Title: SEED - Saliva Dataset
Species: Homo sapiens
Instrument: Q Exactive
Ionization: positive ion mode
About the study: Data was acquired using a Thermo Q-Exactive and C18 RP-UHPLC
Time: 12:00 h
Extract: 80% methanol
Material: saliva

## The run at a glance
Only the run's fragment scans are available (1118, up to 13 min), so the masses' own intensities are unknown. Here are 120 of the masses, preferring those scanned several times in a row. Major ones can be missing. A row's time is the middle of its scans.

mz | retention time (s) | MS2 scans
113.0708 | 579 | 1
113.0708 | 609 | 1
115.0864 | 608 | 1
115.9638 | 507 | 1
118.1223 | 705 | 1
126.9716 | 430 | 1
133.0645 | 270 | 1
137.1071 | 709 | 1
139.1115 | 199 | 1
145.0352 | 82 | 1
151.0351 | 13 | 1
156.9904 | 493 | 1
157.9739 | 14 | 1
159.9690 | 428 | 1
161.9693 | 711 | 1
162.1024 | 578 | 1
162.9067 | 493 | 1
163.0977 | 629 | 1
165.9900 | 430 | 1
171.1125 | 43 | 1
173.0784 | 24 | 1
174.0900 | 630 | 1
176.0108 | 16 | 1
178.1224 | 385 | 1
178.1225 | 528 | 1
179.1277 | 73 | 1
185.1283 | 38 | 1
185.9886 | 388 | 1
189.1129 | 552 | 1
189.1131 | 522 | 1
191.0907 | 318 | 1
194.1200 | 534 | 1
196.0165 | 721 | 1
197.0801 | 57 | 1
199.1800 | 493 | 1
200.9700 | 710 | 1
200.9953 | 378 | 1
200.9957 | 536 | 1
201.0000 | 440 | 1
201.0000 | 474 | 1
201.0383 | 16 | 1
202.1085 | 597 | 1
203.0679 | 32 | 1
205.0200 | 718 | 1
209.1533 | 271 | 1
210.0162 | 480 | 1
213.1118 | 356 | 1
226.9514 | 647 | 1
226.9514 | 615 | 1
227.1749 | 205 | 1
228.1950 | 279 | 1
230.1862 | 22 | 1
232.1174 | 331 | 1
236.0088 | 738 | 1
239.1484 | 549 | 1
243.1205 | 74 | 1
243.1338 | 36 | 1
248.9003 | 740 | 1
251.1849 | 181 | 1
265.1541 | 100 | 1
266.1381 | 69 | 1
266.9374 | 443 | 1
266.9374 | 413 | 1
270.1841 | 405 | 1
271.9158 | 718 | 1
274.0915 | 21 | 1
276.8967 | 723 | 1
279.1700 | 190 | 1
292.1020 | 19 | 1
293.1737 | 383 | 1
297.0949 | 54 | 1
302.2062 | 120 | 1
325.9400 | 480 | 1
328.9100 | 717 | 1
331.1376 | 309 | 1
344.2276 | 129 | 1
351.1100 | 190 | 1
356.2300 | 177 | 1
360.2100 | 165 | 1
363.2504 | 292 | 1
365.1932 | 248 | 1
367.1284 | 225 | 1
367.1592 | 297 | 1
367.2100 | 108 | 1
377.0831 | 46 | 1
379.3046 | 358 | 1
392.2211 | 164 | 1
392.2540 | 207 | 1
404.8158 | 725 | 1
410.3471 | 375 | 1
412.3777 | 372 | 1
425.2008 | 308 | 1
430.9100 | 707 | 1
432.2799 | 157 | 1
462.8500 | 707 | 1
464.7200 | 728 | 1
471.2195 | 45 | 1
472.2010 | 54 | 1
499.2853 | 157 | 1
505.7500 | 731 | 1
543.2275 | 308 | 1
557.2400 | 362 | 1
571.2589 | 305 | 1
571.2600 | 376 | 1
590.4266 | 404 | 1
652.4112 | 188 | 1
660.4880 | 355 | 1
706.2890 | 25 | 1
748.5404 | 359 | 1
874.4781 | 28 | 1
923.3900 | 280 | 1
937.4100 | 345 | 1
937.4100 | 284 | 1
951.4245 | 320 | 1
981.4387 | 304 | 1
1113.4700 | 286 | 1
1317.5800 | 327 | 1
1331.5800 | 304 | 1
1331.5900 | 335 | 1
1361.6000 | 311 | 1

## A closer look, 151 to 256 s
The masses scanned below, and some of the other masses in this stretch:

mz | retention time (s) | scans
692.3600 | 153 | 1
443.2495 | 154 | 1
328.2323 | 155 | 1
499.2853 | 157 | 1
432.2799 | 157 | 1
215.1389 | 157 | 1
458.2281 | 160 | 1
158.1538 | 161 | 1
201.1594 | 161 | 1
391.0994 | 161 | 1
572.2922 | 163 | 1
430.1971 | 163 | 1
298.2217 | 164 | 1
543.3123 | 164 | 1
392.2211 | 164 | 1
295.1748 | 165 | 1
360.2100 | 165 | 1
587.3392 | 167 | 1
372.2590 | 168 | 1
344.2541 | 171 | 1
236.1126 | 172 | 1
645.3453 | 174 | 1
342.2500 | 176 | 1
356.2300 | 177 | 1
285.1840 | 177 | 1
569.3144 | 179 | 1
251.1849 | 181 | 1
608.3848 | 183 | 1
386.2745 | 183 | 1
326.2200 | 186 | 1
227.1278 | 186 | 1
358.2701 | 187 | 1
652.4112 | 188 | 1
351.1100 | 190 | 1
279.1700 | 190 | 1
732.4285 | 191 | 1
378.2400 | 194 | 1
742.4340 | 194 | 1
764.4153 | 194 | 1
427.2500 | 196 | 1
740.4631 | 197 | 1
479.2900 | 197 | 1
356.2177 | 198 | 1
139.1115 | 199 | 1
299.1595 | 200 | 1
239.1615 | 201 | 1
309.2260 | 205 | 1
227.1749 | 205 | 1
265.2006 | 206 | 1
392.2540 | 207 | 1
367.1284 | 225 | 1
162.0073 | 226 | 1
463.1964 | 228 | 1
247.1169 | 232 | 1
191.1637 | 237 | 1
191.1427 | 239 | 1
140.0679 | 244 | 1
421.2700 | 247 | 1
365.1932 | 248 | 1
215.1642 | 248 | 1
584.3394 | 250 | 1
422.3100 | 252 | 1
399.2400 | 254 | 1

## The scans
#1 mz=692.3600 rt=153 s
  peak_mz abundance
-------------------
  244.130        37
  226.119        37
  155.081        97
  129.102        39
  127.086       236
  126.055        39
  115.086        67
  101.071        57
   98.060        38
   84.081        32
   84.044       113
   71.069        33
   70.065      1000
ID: Small ions: 155.081 C7H11N2O2+, 127.086 C6H11N2O+, 115.086 C5H11N2O+, 101.071 C4H9N2O+, 84.044 C4H6NO+, 70.065 C4H8N+.

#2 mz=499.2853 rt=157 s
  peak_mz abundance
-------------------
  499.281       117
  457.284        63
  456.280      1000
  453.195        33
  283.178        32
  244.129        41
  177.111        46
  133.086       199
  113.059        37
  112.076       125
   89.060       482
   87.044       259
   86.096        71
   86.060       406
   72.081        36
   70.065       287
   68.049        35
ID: Tentative formulas, best first: C21H43N2O11+ 0.28. Losses from the precursor: HNCO to 456.280. Small ions: 133.086 C6H13O3+, 112.076 C6H10NO+, 89.060 C4H9O2+, 87.044 C4H7O2+, 86.096 C5H12N+, 86.060 C4H8NO+, 70.065 C4H8N+.

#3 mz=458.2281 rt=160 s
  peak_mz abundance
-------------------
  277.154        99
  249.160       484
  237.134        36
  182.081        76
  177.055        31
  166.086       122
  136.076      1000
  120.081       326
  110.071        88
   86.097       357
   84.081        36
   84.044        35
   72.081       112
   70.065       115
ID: Ion C24H32N3O6+, likely [M+H]+ of C24H31N3O6; structure open. (p = 0.96). Class: Polypeptides.
Candidates for C24H31N3O6 [M+H]+, with the chance of each: Tyr-Leu-Tyr, CC(C)CC(NC(=O)C(N)Cc1ccc(O)cc1)C(=O)NC(Cc1ccc(O)cc1)C(=O)O: 0.45; other: 0.55
Peaks: 70.065 = C4H8N+; 72.081 = C4H10N+; 86.097 = C5H12N+; 110.071 = C5H8N3+; 120.081 = C8H10N+; 136.076 = C8H10NO+; 166.086 = C9H12NO2+; 182.081 = C9H12NO3+; 249.160 = C14H21N2O2+; 277.154 = C15H21N2O3+ (C9H11NO3 lost)

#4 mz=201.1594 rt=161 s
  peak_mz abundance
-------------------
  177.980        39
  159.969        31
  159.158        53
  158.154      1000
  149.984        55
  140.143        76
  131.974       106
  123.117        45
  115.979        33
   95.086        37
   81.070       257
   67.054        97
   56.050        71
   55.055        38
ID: Ion C10H21N2O2+, likely [M+H]+ of C10H20N2O2; structure open. (p = 0.92).
Peaks: 56.050 = C3H6N+ (C7H15NO2 lost); 67.054 = C5H7+ (C5H14N2O2 lost); 81.070 = C6H9+ (C4H12N2O2 lost); 123.117 = C9H15+ (CH6N2O2 lost); 140.143 = C9H18N+ (CH3NO2 lost); 158.154 = C9H20NO+ (HNCO lost)

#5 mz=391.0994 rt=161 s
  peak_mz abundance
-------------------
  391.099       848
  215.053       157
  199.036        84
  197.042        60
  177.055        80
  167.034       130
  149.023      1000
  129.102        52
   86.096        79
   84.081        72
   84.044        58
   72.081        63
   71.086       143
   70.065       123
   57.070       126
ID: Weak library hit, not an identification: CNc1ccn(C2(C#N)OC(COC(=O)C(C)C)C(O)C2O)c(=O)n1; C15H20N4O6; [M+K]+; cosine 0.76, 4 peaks. Small ions: 86.096 C5H12N+, 84.081 C5H10N+, 84.044 C4H6NO+, 72.081 C4H10N+, 71.086 C5H11+, 70.065 C4H8N+, 57.070 C4H9+.

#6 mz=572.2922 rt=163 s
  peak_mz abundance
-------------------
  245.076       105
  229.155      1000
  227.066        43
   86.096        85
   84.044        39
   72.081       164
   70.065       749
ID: Ion formula C25H42N5O10+; adduct and structure open. (p = 0.99). Class: Carboxylic acids and derivatives.
Peaks: 70.065 = C4H8N+; 72.081 = C4H10N+; 86.096 = C5H12N+; 227.066 = C9H11N2O5+; 229.155 = C11H21N2O3+; 245.076 = C9H13N2O6+

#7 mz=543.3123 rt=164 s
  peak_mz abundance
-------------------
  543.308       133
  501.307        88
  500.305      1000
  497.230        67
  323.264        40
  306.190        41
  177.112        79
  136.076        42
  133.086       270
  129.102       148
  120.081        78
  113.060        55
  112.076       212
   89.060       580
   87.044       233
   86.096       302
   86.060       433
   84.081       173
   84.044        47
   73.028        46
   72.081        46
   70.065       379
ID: Tentative formulas, best first: C23H47N2O12+ 0.26. Losses from the precursor: HNCO to 500.305. Small ions: 133.086 C6H13O3+, 129.102 C6H13N2O+, 120.081 C8H10N+, 113.060 C6H9O2+, 112.076 C6H10NO+, 89.060 C4H9O2+, 87.044 C4H7O2+, 86.096 C5H12N+, 86.060 C4H8NO+, 84.081 C5H10N+, 70.065 C4H8N+.

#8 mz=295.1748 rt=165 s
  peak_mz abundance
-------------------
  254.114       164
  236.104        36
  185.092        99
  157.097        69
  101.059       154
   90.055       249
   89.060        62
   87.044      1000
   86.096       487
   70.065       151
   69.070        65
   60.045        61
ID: Small ions: 157.097 C7H13N2O2+, 101.059 C5H9O2+, 90.055 C3H8NO2+, 89.060 C4H9O2+, 87.044 C4H7O2+, 86.096 C5H12N+, 70.065 C4H8N+, 69.070 C5H9+, 60.045 C2H6NO+.

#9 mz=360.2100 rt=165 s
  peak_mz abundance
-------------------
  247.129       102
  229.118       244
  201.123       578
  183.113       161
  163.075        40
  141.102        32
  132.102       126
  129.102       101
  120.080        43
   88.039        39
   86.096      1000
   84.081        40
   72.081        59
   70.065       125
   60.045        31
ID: Small ions: 132.102 C6H14NO2+, 129.102 C6H13N2O+, 86.096 C5H12N+, 72.081 C4H10N+, 70.065 C4H8N+.

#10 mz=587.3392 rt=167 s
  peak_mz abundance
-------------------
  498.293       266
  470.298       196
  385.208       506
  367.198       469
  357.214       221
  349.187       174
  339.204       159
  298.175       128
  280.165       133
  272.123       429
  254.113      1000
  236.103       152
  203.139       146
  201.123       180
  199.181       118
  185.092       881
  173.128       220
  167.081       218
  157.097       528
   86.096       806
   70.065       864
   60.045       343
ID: Ion C26H47N6O9+, likely [M+H]+ of C26H46N6O9; structure open. (p = 0.99). Class: Polypeptides.
Peaks: 60.045 = C2H6NO+; 70.065 = C4H8N+; 86.096 = C5H12N+; 157.097 = C7H13N2O2+; 167.081 = C8H11N2O2+; 173.128 = C8H17N2O2+; 185.092 = C8H13N2O3+; 199.181 = C11H23N2O+; 201.123 = C9H17N2O3+; 203.139 = C9H19N2O3+; 236.103 = C11H14N3O3+; 254.113 = C11H16N3O4+; 272.123 = C11H18N3O5+; 280.165 = C14H22N3O3+; 349.187 = C17H25N4O4+; 357.214 = C16H29N4O5+; 367.198 = C17H27N4O5+; 385.208 = C17H29N4O6+; 470.298 = C22H40N5O6+ (C4H7NO3 lost); 498.293 = C23H40N5O7+ (C3H7NO2 lost)

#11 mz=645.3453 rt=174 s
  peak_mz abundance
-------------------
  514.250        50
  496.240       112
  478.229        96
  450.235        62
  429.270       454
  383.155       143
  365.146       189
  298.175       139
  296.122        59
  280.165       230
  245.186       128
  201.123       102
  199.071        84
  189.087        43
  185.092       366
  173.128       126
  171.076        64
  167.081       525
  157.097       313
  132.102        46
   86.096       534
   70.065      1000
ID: Ion C28H49N6O11+, likely [M+H]+ of C28H48N6O11; structure open. (p = 0.99). Class: Polypeptides.
Peaks: 70.065 = C4H8N+; 86.096 = C5H12N+; 132.102 = C6H14NO2+; 157.097 = C7H13N2O2+; 167.081 = C8H11N2O2+; 171.076 = C7H11N2O3+; 173.128 = C8H17N2O2+; 185.092 = C8H13N2O3+; 189.087 = C7H13N2O4+; 199.071 = C8H11N2O4+; 201.123 = C9H17N2O3+; 245.186 = C12H25N2O3+; 280.165 = C14H22N3O3+; 298.175 = C14H24N3O4+; 478.229 = C21H36NO11+ (C7H13N5 lost); 496.240 = C22H34N5O8+ (C6H15NO3 lost); 514.250 = C22H36N5O9+ (C6H13NO2 lost)

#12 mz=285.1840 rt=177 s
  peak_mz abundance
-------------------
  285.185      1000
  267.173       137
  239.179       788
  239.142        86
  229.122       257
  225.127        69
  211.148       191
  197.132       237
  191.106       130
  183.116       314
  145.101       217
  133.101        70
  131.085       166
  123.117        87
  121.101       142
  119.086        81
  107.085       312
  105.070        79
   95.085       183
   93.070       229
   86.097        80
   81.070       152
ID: Losses from the precursor: H2O to 267.173, CH2O2 to 239.179, C2H6O to 239.142, C4H8 to 229.122. Small ions: 145.101 C11H13+, 133.101 C10H13+, 131.085 C10H11+, 123.117 C9H15+, 121.101 C9H13+, 119.086 C9H11+, 107.085 C8H11+, 105.070 C8H9+, 95.085 C7H11+, 93.070 C7H9+, 86.097 C5H12N+, 81.070 C6H9+.

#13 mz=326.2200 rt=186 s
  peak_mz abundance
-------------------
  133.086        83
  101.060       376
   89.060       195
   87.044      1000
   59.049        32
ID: Small ions: 133.086 C6H13O3+, 101.060 C5H9O2+, 89.060 C4H9O2+, 87.044 C4H7O2+.

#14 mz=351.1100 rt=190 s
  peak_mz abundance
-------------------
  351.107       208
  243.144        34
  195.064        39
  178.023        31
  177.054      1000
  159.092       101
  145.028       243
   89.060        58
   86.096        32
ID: Tentative formulas, best first: C17H20ClN2O4+ 0.13. Small ions: 159.092 C10H11N2+, 89.060 C4H9O2+.

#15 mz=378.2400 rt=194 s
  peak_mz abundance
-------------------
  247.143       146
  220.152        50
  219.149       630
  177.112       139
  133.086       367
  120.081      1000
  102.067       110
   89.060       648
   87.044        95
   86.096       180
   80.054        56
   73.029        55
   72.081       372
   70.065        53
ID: Ion C20H32N3O4+, likely [M+H]+ of C20H31N3O4; structure open. (p = 1.00).
Candidates for C20H31N3O4 [M+H]+, with the chance of each: Phe-Val-Leu, CC(C)CC(NC(=O)C(NC(=O)C(N)Cc1ccccc1)C(C)C)C(=O)O: 0.06; Phe-Val-Ile, CCC(C)C(NC(=O)C(NC(=O)C(N)Cc1ccccc1)C(C)C)C(=O)O: 0.05; other: 0.89
Peaks: 70.065 = C4H8N+; 72.081 = C4H10N+; 73.029 = C3H5O2+; 86.096 = C5H12N+; 87.044 = C4H7O2+; 120.081 = C8H10N+; 219.149 = C13H19N2O+ (C7H13NO3 lost); 247.143 = C14H19N2O2+ (C6H13NO2 lost)

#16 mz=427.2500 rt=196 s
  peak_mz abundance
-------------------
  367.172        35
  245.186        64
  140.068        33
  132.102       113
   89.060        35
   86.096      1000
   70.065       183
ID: Small ions: 132.102 C6H14NO2+, 86.096 C5H12N+, 70.065 C4H8N+.

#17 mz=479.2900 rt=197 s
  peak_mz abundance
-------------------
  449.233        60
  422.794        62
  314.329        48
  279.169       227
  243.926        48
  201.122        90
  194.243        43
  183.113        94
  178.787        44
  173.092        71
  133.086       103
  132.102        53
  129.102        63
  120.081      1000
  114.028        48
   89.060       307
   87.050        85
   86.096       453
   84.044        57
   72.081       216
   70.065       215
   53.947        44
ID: Tentative composition C29H39N2O4+. (p = 0.74).
Peaks: 70.065 = C4H8N+; 72.081 = C4H10N+; 84.044 = C4H6NO+; 86.096 = C5H12N+; 120.081 = C8H10N+; 129.102 = C6H13N2O+; 132.102 = C6H14NO2+; 173.092 = C7H13N2O3+; 183.113 = C9H15N2O2+; 279.169 = C15H23N2O3+

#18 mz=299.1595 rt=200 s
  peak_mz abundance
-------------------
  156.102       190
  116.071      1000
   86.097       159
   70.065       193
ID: Tentatively CCC(C)C(NC(=O)C1CO1)C(=O)N1CCCC1C(=O)O or a related isomer (C14H22N2O5, [M+H]+). (p = 0.52). Class: Carboxylic acids and derivatives.
Candidates for C14H22N2O5 [M+H]+, with the chance of each: CCC(C)C(NC(=O)C1CO1)C(=O)N1CCCC1C(=O)O: 0.17; CCC(C)C(NC(=O)C(C)=O)C(=O)N1CCCC1C(=O)O (in silico): 0.03; other: 0.80
Peaks: 70.065 = C4H8N+; 86.097 = C5H12N+; 116.071 = C5H10NO2+ (C9H13NO3 lost); 156.102 = C8H14NO2+ (C6H9NO3 lost)

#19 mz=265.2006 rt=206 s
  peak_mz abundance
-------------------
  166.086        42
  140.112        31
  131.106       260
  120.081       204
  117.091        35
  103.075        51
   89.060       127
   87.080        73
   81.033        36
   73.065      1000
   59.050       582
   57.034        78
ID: Tentative formulas, best first: C13H29O5+ 0.90. Top candidate: [M+H]+ of C13H28O5. Under C13H29O5+: fragment formulas: 131.106 C7H15O2+, 103.075 C5H11O2+, 89.060 C4H9O2+, 87.080 C5H11O+, 73.065 C4H9O+, 59.050 C3H7O+, 57.034 C3H5O+.

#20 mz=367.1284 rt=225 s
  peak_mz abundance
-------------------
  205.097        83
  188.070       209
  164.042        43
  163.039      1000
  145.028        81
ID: Likely N-Caffeoyltryptophan, O=C(C=Cc1ccc(O)c(O)c1)NC(Cc1c[nH]c2ccccc12)C(=O)O (C20H18N2O5, [M+H]+). (p = 0.77). Class: Carboxylic acids and derivatives.
Candidates for C20H18N2O5 [M+H]+, with the chance of each: N-Caffeoyltryptophan, O=C(C=Cc1ccc(O)c(O)c1)NC(Cc1c[nH]c2ccccc12)C(=O)O: 0.77; NC(Cc1c[nH]c2ccccc12)C(=O)OC(=O)C=Cc1ccc(O)c(O)c1: 0.03; other: 0.20
Peaks: 145.028 = C9H5O2+; 163.039 = C9H7O3+ caffeoyl acylium; 188.070 = C11H10NO2+ from *C(Cc1c[nH]c2ccccc12)C(=O)O; 205.097 = C11H13N2O2+ from *NC(Cc1c[nH]c2ccccc12)C(=O)O

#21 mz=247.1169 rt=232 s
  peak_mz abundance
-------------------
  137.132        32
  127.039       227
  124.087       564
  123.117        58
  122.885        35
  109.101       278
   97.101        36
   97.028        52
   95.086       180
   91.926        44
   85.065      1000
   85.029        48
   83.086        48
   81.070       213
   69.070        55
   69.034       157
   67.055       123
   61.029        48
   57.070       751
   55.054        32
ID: Ion formula C11H19O6+; adduct and structure open. A better scan would help confirm this. (p = 0.92).
Peaks: 57.070 = C4H9+ (C7H10O6 lost); 61.029 = C2H5O2+ (C9H14O4 lost); 67.055 = C5H7+ (C6H12O6 lost); 69.034 = C4H5O+ (C7H14O5 lost); 69.070 = C5H9+ (C6H10O6 lost); 81.070 = C6H9+ (C5H10O6 lost); 83.086 = C6H11+ (C5H8O6 lost); 85.029 = C4H5O2+ (C7H14O4 lost); 85.065 = C5H9O+ (C6H10O5 lost); 95.086 = C7H11+ (C4H8O6 lost); 97.028 = C5H5O2+ (C6H14O4 lost); 109.101 = C8H13+ (C3H6O6 lost); 123.117 = C9H15+ (C2H4O6 lost); 127.039 = C6H7O3+ (C5H12O3 lost)

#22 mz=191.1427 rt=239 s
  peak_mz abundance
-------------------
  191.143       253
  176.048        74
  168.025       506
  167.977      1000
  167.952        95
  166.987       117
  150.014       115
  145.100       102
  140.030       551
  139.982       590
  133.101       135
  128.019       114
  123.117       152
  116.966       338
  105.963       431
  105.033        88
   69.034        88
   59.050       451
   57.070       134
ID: Ion formula C13H19O+; adduct and structure open. A better scan would help confirm this. Some main peaks are unassigned, so the spectrum may be mixed.

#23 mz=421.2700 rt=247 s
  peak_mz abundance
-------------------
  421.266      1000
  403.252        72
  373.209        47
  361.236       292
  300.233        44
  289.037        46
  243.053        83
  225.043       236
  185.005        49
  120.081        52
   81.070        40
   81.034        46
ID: Small ions: 120.081 C8H10N+, 81.070 C6H9+, 81.034 C5H5O+.

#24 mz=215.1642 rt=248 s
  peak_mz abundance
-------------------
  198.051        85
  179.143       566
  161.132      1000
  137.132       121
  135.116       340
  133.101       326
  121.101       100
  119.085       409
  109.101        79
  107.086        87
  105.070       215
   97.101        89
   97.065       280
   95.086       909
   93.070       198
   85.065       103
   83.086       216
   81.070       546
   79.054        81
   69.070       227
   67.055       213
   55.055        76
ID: Ion C12H23O3+, likely [M+H]+ of C12H22O3; structure open. (p = 0.86).
Peaks: 55.055 = C4H7+ (C8H16O3 lost); 67.055 = C5H7+ (C7H16O3 lost); 69.070 = C5H9+ (C7H14O3 lost); 79.054 = C6H7+; 81.070 = C6H9+ (C6H14O3 lost); 83.086 = C6H11+ (C6H12O3 lost); 85.065 = C5H9O+ (C7H14O2 lost); 93.070 = C7H9+; 95.086 = C7H11+ (C5H12O3 lost); 97.065 = C6H9O+ (C6H14O2 lost); 97.101 = C7H13+ (C5H10O3 lost); 105.070 = C8H9+; 107.086 = C8H11+; 109.101 = C8H13+ (C4H10O3 lost); 119.085 = C9H11+; 121.101 = C9H13+; 133.101 = C10H13+; 135.116 = C10H15+; 137.132 = C10H17+ (C2H6O3 lost); 161.132 = C12H17+ (3 H2O lost); 179.143 = C12H19O+ (2 H2O lost)

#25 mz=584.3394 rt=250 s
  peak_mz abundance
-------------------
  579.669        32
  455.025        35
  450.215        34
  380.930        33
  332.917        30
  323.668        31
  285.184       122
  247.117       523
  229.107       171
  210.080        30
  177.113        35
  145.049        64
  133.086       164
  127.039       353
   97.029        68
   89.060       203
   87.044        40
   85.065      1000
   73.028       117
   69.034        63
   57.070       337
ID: Tentatively C=C1C2CCC3C4(C)CC(OC5OC(CO)C(O)C(O)C5OC(=O)CC(C)C)CC(C(=O)O)C4CCC3(C2)C1O or a related isomer (C30H46O10, [M+NH4]+). (p = 0.51). Class: Prenol lipids.
Candidates for C30H46O10 [M+NH4]+, with the chance of each: C=C1C2CCC3C4(C)CC(OC5OC(CO)C(O)C(O)C5OC(=O)CC(C)C)CC(C(=O)O)C4CCC3(C2)C1O: 0.33; C=C1C2CCC3C4(C)CC(OC5OC(COC(=O)CC(C)C)C(O)C(O)C5O)CC(C(=O)O)C4CCC3(C2)C1O: 0.14; other: 0.53
Peaks: 57.070 = C4H9+; 69.034 = C4H5O+; 73.028 = C3H5O2+; 85.065 = C5H9O+; 87.044 = C4H7O2+; 89.060 = C4H9O2+; 97.029 = C5H5O2+; 127.039 = C6H7O3+; 133.086 = C6H13O3+; 145.049 = C6H9O4+; 229.107 = C11H17O5+; 247.117 = C11H19O6+; 285.184 = C19H25O2+

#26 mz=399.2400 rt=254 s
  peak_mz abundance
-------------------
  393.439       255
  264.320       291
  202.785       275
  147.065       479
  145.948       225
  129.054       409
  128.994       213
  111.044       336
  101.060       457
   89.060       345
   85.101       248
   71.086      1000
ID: Small ions: 129.054 C6H9O3+, 111.044 C6H7O2+, 101.060 C5H9O2+, 89.060 C4H9O2+, 85.101 C6H13+, 71.086 C5H11+.

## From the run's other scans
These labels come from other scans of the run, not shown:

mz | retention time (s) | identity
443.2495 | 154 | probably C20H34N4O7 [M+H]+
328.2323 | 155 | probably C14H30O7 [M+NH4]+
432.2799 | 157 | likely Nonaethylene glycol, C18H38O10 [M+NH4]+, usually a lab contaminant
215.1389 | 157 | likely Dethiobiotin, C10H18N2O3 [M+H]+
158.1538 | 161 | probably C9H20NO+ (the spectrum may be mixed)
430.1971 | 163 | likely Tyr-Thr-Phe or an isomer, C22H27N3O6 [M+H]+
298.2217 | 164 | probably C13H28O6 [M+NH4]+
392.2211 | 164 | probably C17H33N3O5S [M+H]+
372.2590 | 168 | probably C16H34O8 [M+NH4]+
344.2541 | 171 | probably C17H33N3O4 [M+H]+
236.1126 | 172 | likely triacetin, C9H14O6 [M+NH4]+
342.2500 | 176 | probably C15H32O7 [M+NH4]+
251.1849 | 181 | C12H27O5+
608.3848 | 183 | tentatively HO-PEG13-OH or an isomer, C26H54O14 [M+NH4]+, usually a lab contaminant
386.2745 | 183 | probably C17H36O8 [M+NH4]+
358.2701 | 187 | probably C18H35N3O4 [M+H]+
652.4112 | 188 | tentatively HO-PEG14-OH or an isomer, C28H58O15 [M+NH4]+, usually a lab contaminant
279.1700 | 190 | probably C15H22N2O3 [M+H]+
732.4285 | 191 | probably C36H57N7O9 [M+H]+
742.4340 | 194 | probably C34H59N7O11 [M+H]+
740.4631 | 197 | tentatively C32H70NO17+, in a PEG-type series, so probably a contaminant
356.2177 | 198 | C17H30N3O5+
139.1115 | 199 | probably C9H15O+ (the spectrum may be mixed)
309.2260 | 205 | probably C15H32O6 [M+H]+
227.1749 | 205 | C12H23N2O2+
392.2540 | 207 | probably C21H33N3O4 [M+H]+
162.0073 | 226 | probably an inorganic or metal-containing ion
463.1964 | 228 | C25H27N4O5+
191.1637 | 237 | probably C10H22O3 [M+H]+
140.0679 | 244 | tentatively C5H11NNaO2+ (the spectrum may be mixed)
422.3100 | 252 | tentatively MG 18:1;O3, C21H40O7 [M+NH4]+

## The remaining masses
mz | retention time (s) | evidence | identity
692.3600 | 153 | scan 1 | not assigned
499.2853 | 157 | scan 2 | not assigned
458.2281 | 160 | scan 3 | probably C24H31N3O6 [M+H]+
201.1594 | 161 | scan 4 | probably C10H20N2O2 [M+H]+
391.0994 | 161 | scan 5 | not assigned
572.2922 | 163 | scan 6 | C25H42N5O10+
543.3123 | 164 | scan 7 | not assigned
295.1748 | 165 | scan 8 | not assigned
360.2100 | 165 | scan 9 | not assigned
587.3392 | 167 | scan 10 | probably C26H46N6O9 [M+H]+
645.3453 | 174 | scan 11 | probably C28H48N6O11 [M+H]+
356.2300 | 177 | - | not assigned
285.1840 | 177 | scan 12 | not assigned
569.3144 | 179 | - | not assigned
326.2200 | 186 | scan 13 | not assigned
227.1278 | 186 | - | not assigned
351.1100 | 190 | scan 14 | not assigned
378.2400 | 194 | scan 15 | probably C20H31N3O4 [M+H]+
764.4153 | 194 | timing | probably [M+Na]+ of the molecule that gives 742.4340 (C34H59N7O11)
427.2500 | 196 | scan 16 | not assigned
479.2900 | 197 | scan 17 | tentatively C29H39N2O4+
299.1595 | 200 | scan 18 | tentatively CCC(C)C(NC(=O)C1CO1)C(=O)N1CCCC1C(=O)O or an isomer, C14H22N2O5 [M+H]+
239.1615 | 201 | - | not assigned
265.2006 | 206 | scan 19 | not assigned
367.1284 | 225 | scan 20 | likely N-Caffeoyltryptophan, C20H18N2O5 [M+H]+
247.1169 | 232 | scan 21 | probably C11H19O6+
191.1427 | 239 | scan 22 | probably C13H19O+ (the spectrum may be mixed)
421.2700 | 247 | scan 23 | not assigned
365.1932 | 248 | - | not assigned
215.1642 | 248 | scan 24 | probably C12H22O3 [M+H]+
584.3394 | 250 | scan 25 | tentatively C=C1C2CCC3C4(C)CC(OC5OC(CO)C(O)C(O)C5OC(=O)CC(C)C)CC(C(=O)O)C4CCC3(C2)C1O or an isomer, C30H46O10 [M+NH4]+
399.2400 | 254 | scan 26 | not assigned

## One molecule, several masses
- At 194 s, 2 masses probably come from one molecule, C34H59N7O11: 742.4340 [M+H]+ and 764.4153 [M+Na]+.